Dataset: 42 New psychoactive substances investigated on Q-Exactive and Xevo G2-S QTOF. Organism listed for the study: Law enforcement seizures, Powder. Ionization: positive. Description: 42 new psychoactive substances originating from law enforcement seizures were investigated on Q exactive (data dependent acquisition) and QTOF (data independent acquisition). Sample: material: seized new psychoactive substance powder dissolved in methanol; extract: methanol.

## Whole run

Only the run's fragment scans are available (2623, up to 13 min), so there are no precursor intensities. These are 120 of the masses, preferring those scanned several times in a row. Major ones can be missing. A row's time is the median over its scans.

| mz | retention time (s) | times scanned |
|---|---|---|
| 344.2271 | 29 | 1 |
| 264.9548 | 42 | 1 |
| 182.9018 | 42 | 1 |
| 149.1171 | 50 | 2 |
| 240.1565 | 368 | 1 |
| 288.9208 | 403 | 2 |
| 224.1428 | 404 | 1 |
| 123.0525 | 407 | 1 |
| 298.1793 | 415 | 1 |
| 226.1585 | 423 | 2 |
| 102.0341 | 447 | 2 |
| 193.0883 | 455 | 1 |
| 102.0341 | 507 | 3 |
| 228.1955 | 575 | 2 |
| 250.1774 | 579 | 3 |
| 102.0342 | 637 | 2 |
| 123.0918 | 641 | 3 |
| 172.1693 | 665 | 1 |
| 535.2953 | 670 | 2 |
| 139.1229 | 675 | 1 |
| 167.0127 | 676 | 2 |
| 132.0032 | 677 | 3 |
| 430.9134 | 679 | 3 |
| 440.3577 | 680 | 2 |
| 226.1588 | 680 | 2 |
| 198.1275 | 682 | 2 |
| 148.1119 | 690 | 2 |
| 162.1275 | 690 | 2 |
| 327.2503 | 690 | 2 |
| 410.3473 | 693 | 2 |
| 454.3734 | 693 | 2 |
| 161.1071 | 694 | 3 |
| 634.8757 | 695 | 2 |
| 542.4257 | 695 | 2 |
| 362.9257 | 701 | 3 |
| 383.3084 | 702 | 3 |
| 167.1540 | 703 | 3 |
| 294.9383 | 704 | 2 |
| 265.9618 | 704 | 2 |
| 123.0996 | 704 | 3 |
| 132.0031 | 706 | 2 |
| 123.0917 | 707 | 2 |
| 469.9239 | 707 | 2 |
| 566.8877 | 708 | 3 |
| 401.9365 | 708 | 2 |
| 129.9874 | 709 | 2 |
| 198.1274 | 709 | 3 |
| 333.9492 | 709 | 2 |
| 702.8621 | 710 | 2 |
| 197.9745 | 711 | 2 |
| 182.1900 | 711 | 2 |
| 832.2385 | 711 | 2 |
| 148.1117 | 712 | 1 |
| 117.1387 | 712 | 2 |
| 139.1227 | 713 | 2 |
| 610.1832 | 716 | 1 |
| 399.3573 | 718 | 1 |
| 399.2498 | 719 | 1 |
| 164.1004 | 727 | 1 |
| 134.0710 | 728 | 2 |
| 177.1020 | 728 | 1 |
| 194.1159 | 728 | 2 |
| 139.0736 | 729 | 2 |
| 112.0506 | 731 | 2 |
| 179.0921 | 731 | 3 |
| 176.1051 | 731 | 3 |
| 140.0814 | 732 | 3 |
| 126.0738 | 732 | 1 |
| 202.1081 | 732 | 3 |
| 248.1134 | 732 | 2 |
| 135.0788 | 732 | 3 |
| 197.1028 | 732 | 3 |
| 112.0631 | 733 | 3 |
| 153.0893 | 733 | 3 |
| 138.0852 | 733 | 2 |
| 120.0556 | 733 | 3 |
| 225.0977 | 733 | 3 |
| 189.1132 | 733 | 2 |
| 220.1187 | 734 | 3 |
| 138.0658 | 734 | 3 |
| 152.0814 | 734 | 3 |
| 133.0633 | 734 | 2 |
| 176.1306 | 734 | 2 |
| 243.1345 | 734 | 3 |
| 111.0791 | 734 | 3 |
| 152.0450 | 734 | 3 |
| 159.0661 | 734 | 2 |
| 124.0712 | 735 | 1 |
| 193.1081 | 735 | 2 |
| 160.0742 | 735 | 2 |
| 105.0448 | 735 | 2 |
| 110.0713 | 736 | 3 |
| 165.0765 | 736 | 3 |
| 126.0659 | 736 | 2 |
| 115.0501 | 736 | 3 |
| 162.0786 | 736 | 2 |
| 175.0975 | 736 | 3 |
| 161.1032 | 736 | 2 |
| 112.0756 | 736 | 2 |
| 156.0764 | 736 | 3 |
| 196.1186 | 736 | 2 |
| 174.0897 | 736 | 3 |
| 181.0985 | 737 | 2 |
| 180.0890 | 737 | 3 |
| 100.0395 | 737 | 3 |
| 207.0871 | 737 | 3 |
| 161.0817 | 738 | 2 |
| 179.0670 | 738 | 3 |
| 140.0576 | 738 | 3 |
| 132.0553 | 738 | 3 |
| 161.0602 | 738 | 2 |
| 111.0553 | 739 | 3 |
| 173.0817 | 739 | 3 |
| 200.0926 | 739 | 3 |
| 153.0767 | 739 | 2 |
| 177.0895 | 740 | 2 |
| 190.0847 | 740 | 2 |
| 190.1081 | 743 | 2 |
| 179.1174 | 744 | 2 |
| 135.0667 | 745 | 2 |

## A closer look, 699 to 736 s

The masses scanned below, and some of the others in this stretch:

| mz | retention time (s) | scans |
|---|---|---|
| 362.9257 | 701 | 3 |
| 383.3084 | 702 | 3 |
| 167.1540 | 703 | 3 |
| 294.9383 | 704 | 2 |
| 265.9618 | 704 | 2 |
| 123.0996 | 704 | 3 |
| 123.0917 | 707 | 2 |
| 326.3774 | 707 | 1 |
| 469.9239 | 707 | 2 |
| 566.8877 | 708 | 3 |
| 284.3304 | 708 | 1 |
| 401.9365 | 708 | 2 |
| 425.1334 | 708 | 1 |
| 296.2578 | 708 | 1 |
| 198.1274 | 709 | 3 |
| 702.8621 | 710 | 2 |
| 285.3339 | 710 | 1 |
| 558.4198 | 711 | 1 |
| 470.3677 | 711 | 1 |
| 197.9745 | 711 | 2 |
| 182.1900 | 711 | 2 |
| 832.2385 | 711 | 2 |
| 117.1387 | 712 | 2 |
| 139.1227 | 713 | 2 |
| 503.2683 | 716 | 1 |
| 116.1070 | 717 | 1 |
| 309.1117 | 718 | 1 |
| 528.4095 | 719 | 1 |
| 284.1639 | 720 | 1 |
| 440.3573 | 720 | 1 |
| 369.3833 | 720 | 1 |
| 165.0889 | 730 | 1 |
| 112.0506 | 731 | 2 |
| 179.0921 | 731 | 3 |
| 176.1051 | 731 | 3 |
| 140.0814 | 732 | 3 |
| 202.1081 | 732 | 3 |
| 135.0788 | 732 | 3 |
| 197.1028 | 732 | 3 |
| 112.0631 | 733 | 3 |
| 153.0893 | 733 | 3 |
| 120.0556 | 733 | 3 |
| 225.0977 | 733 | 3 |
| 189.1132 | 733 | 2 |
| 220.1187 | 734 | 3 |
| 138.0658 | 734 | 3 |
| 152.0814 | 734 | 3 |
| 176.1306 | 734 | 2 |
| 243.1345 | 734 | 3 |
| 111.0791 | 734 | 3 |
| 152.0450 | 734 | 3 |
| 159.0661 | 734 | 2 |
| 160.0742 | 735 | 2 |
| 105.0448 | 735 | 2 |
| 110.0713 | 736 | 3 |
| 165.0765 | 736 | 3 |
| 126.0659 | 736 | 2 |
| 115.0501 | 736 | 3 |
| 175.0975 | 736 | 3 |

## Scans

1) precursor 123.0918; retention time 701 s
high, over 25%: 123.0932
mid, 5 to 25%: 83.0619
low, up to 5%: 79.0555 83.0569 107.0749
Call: Ion C7H11N2+, likely [M+H]+ of C7H10N2; structure open. Confidence 0.92.
Structure candidates for C7H10N2 [M+H]+, most likely first:
- 2,4-Diaminotoluene, Cc1ccc(N)cc1N (28%)
- 2-methylidenehexa-3,5-dienimidamide, C=CC=CC(=C)C(=N)N (4%)
- (4-methylphenyl)hydrazine, Cc1ccc(NN)cc1 (3%)
- none of these (65%)
Annotated peaks:
- m/z 79.0555 C6H7+ loss of CH4N2
- m/z 83.0619 C4H7N2+ loss of C3H4
- m/z 123.0932 C7H11N2+ precursor

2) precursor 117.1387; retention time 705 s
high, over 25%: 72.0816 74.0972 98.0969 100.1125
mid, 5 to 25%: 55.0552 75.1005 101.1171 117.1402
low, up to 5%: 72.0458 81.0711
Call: Ion C6H17N2+, likely [M+H]+ of C6H16N2; structure open. Confidence 0.95. Class: Organonitrogen compounds.
Structure candidates for C6H16N2 [M+H]+, most likely first:
- N',N'-diethylethane-1,2-diamine, CCN(CC)CCN (13%)
- none of these (87%)
Annotated peaks:
- m/z 55.0552 C4H7+
- m/z 72.0816 C4H10N+ loss of C2H7N
- m/z 74.0972 C4H12N+ loss of C2H5N
- m/z 100.1125 C6H14N+ loss of NH3
- m/z 117.1402 C6H17N2+ precursor

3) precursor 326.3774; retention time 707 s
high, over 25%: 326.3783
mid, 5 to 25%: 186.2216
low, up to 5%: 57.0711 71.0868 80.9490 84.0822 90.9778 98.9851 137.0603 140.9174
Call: Ion formula C22H48N+; adduct and structure open. Confidence 0.99. Class: Organonitrogen compounds.
Annotated peaks:
- m/z 57.0711 C4H9+
- m/z 71.0868 C5H11+
- m/z 186.2216 C12H28N+
- m/z 326.3783 C22H48N+ precursor

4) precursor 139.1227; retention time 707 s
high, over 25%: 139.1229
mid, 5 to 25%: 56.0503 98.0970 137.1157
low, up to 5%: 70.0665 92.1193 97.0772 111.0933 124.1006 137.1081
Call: Ion formula C8H15N2+; adduct and structure open. Confidence 0.97.
Annotated peaks:
- m/z 56.0503 C3H6N+ loss of C5H9N
- m/z 70.0665 C4H8N+ loss of C4H7N
- m/z 97.0772 C5H9N2+ loss of C3H6
- m/z 98.0970 C6H12N+ loss of C2H3N
- m/z 111.0933 C6H11N2+ loss of C2H4

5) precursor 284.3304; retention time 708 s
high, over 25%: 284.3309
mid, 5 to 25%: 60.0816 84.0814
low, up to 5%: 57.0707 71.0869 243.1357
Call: Ion formula C19H42N+; adduct and structure open.

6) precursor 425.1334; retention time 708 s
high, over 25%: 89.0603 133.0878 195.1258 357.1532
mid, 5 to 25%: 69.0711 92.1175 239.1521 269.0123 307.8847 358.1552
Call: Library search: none. Formula: undetermined. By mass alone: 89.0603 C4H9O2+, 69.0711 C5H9+. Commonly read as 89.0603 (polyethylene glycol unit), though other structures fit.

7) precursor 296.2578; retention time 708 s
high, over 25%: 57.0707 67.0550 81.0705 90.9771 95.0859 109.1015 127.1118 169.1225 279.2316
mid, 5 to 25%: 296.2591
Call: Ion formula C18H34NO2+; adduct and structure open. Confidence 0.99.
Annotated peaks:
- m/z 57.0707 C4H9+
- m/z 67.0550 C5H7+
- m/z 81.0705 C6H9+
- m/z 95.0859 C7H11+
- m/z 109.1015 C8H13+
- m/z 127.1118 C8H15O+
- m/z 169.1225 C10H17O2+
- m/z 279.2316 C18H31O2+ loss of NH3
- m/z 296.2591 C18H34NO2+ precursor

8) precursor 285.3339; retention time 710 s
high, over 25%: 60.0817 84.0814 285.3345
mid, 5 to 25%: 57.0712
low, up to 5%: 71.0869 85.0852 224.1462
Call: Tentative composition C19H42N+. What was isolated is the M+1 isotope of that ion.

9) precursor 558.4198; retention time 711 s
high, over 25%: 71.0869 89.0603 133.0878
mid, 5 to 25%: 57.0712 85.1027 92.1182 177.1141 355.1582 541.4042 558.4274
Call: Ion C27H60NO10+, likely [M+NH4]+ of C27H56O10; structure open. Confidence 0.94. Class: Organooxygen compounds.
Structure candidates for C27H56O10 [M+NH4]+, most likely first:
- CCCCCCCCCOCCOCCOCCOCCOCCOCCOCCOCCOCCO (46%)
- none of these (54%)
Annotated peaks:
- m/z 57.0712 C4H9+
- m/z 71.0869 C5H11+
- m/z 85.1027 C6H13+
- m/z 89.0603 C4H9O2+
- m/z 133.0878 C6H13O3+
- m/z 177.1141 C8H17O4+
- m/z 558.4274 C27H60NO10+ precursor

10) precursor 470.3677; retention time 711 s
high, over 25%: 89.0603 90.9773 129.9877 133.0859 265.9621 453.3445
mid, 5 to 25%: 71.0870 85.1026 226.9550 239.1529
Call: Ion formula C23H52NO8+; adduct and structure open. Confidence 0.99. Class: Organooxygen compounds.
Annotated peaks:
- m/z 71.0870 C5H11+
- m/z 85.1026 C6H13+
- m/z 89.0603 C4H9O2+
- m/z 133.0859 C6H13O3+
- m/z 453.3445 C23H49O8+ loss of NH3

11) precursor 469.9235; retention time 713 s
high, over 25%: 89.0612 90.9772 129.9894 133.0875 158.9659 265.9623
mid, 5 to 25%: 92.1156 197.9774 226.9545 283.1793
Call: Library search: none. Formula: undetermined. By mass alone: 89.0612 C4H9O2+. Commonly read as 89.0612 (polyethylene glycol unit), though other structures fit.

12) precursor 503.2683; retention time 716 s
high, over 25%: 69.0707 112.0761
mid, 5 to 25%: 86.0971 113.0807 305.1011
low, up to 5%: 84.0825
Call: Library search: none. Formula: undetermined. By mass alone: 86.0971 C5H12N+, 69.0707 C5H9+. Commonly read as 86.0971 (leucine or isoleucine immonium), though other structures fit.

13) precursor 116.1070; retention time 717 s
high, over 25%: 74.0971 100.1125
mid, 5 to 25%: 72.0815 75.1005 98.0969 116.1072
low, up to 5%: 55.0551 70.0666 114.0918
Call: Ion formula C6H14NO+; adduct and structure open. Confidence 1.00.
Annotated peaks:
- m/z 72.0815 C4H10N+ loss of C2H4O
- m/z 74.0971 C4H12N+ loss of C2H2O
- m/z 98.0969 C6H12N+ loss of H2O
- m/z 116.1072 C6H14NO+ precursor

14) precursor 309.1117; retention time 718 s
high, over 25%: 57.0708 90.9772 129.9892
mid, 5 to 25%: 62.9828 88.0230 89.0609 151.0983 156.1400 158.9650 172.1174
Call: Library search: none. Formula: undetermined. By mass alone: 156.1400 C9H18NO+, 89.0609 C4H9O2+, 57.0708 C4H9+.

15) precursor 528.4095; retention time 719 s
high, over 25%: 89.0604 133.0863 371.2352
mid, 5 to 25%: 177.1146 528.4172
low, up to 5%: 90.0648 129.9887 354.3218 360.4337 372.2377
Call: Ion C26H58NO9+, likely [M+NH4]+ of C26H54O9; structure open. Confidence 0.99. Class: Organooxygen compounds.
Structure candidates for C26H54O9 [M+NH4]+, most likely first:
- CCCCCCCCCCOCCOCCOCCOCCOCCOCCOCCOCCO (12%)
- CCCCCCC(CCC)OCCOCCOCCOCCOCCOCCOCCOCCO (7%)
- CCCCCCCCC(C)OCCOCCOCCOCCOCCOCCOCCOCCO (in silico) (4%)
- none of these (77%)
Annotated peaks:
- m/z 89.0604 C4H9O2+
- m/z 133.0863 C6H13O3+
- m/z 528.4172 C26H58NO9+ precursor

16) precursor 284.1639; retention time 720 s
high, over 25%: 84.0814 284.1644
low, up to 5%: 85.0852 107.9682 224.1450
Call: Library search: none. Tentative formulas, best first: C18H22NO2+ 0.81. The first would be C18H21NO2 as [M+H]+. By mass alone: 84.0814 C5H10N+. Commonly read as 84.0814 (lysine or pipecolate immonium), though other structures fit.

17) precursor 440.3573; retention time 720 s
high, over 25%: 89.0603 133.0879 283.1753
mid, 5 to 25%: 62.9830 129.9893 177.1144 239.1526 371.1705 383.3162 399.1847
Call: Ion C22H50NO7+, likely [M+NH4]+ of C22H46O7; structure open. Confidence 0.97. Class: Organooxygen compounds.
Structure candidates for C22H46O7 [M+NH4]+, most likely first:
- CCCCCCCCC(C)OCCOCCOCCOCCOCCOCCO (in silico) (10%)
- CCCCCC(CCCC)OCCOCCOCCOCCOCCOCCO (8%)
- CCCCCCC(CCC)OCCOCCOCCOCCOCCOCCO (6%)
- CCCCCCCCCCOCCOCCOCCOCCOCCOCCO (4%)
- CCCCCCCC(CC)OCCOCCOCCOCCOCCOCCO (in silico) (4%)
- none of these (68%)
Annotated peaks:
- m/z 89.0603 C4H9O2+
- m/z 133.0879 C6H13O3+
- m/z 177.1144 C8H17O4+
- m/z 283.1753 C12H27O7+

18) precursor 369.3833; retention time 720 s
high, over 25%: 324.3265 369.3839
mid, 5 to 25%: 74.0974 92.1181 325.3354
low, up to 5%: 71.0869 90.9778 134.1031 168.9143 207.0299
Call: [M+H]+ of C23H48N2O; probably Stearamidopropyl dimethylamine, CCCCCCCCCCCCCCCCCC(=O)NCCCN(C)C or a near isomer. Confidence 0.76. Class: Fatty Acyls.
Annotated peaks:
- m/z 71.0869 C5H11+
- m/z 74.0974 C4H12N+
- m/z 324.3265 C21H42NO+ loss of C2H7N
- m/z 369.3839 C23H49N2O+ precursor

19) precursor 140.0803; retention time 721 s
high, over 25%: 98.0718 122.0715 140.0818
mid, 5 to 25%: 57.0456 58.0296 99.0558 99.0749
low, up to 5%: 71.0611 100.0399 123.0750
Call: Ion C6H10N3O+, likely [M+H]+ of C6H9N3O; structure open. Confidence 0.99. Class: Organonitrogen compounds.
Structure candidates for C6H9N3O [M+H]+, most likely first:
- N-(1-methylpyrazol-4-yl)acetamide, CC(=O)Nc1cnn(C)c1 (7%)
- N-(2-methyl-1H-imidazol-5-yl)acetamide, CC(=O)Nc1cnc(C)[nH]1 (6%)
- none of these (87%)
Annotated peaks:
- m/z 57.0456 C2H5N2+ loss of C4H5NO
- m/z 58.0296 C2H4NO+ loss of C4H6N2
- m/z 98.0718 C4H8N3+ loss of C2H2O
- m/z 99.0558 C4H7N2O+ loss of C2H3N
- m/z 122.0715 C6H8N3+ loss of H2O
- m/z 140.0818 C6H10N3O+ precursor

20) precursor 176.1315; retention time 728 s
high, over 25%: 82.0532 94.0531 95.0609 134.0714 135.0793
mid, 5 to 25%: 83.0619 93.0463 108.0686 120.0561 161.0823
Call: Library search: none. Formula: undetermined. Mass differences fit C5H8 to 108.0686.

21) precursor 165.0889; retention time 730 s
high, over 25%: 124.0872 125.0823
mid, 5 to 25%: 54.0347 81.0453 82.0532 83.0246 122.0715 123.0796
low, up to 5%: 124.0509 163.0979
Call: Ion formula C8H14NaO2+; adduct and structure open. This ion alone may not settle the call. Some main peaks are unassigned, so the spectrum may be mixed.

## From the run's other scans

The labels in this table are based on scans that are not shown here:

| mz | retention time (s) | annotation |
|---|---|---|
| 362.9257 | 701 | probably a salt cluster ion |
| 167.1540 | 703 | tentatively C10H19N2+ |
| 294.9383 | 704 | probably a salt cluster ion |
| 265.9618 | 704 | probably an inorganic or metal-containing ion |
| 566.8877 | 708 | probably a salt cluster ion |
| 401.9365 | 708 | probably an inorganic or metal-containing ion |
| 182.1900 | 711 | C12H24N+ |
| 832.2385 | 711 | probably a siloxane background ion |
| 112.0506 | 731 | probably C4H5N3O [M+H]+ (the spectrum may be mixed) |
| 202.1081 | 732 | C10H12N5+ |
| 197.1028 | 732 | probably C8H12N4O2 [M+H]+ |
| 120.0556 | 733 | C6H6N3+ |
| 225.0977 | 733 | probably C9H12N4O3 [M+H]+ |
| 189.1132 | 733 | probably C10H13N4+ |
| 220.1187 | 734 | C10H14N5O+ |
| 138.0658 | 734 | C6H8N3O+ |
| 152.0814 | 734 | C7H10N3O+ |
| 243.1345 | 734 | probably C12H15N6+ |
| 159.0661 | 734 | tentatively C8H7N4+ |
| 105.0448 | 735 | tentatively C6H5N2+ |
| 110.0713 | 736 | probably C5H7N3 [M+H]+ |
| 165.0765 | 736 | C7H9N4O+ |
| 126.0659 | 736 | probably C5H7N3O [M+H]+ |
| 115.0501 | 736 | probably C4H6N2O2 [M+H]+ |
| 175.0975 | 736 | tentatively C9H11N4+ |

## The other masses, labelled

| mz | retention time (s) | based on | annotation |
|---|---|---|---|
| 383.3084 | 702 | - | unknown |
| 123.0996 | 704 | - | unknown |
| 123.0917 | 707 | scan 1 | probably C7H10N2 [M+H]+ |
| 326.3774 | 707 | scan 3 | C22H48N+ |
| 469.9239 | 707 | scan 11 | unknown |
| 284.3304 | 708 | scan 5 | probably C19H42N+ |
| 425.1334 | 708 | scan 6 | unknown |
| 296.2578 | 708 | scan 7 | C18H34NO2+ |
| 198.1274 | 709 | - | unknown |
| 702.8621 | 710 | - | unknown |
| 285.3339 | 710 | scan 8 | perhaps an isotope peak of C19H42N+ |
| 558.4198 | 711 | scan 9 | probably C27H56O10 [M+NH4]+ |
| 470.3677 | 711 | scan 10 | C23H52NO8+ |
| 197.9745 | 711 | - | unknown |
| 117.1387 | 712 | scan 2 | probably C6H16N2 [M+H]+ |
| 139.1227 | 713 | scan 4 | C8H15N2+ |
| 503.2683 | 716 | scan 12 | unknown |
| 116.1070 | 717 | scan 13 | C6H14NO+ |
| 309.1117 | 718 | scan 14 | unknown |
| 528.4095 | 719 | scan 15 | probably C26H54O9 [M+NH4]+ |
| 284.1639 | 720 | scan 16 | unknown |
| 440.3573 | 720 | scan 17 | probably C22H46O7 [M+NH4]+ |
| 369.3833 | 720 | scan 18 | likely Stearamidopropyl dimethylamine or an isomer, C23H48N2O [M+H]+, usually a lab contaminant |
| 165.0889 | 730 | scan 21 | probably C8H14NaO2+ (the spectrum may be mixed) |
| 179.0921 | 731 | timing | probably [M+H-H2O]+ of the molecule that gives 197.1028 (C8H12N4O2) |
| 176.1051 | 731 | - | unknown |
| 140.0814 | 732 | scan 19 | probably C6H9N3O [M+H]+ |
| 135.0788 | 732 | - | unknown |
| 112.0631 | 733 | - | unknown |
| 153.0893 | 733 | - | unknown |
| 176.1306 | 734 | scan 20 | unknown |
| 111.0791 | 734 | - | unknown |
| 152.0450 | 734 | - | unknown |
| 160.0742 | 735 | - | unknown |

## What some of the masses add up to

- At 732 s, 2 masses probably come from one molecule, C8H12N4O2: 197.1028 [M+H]+ and 179.0921 [M+H-H2O]+.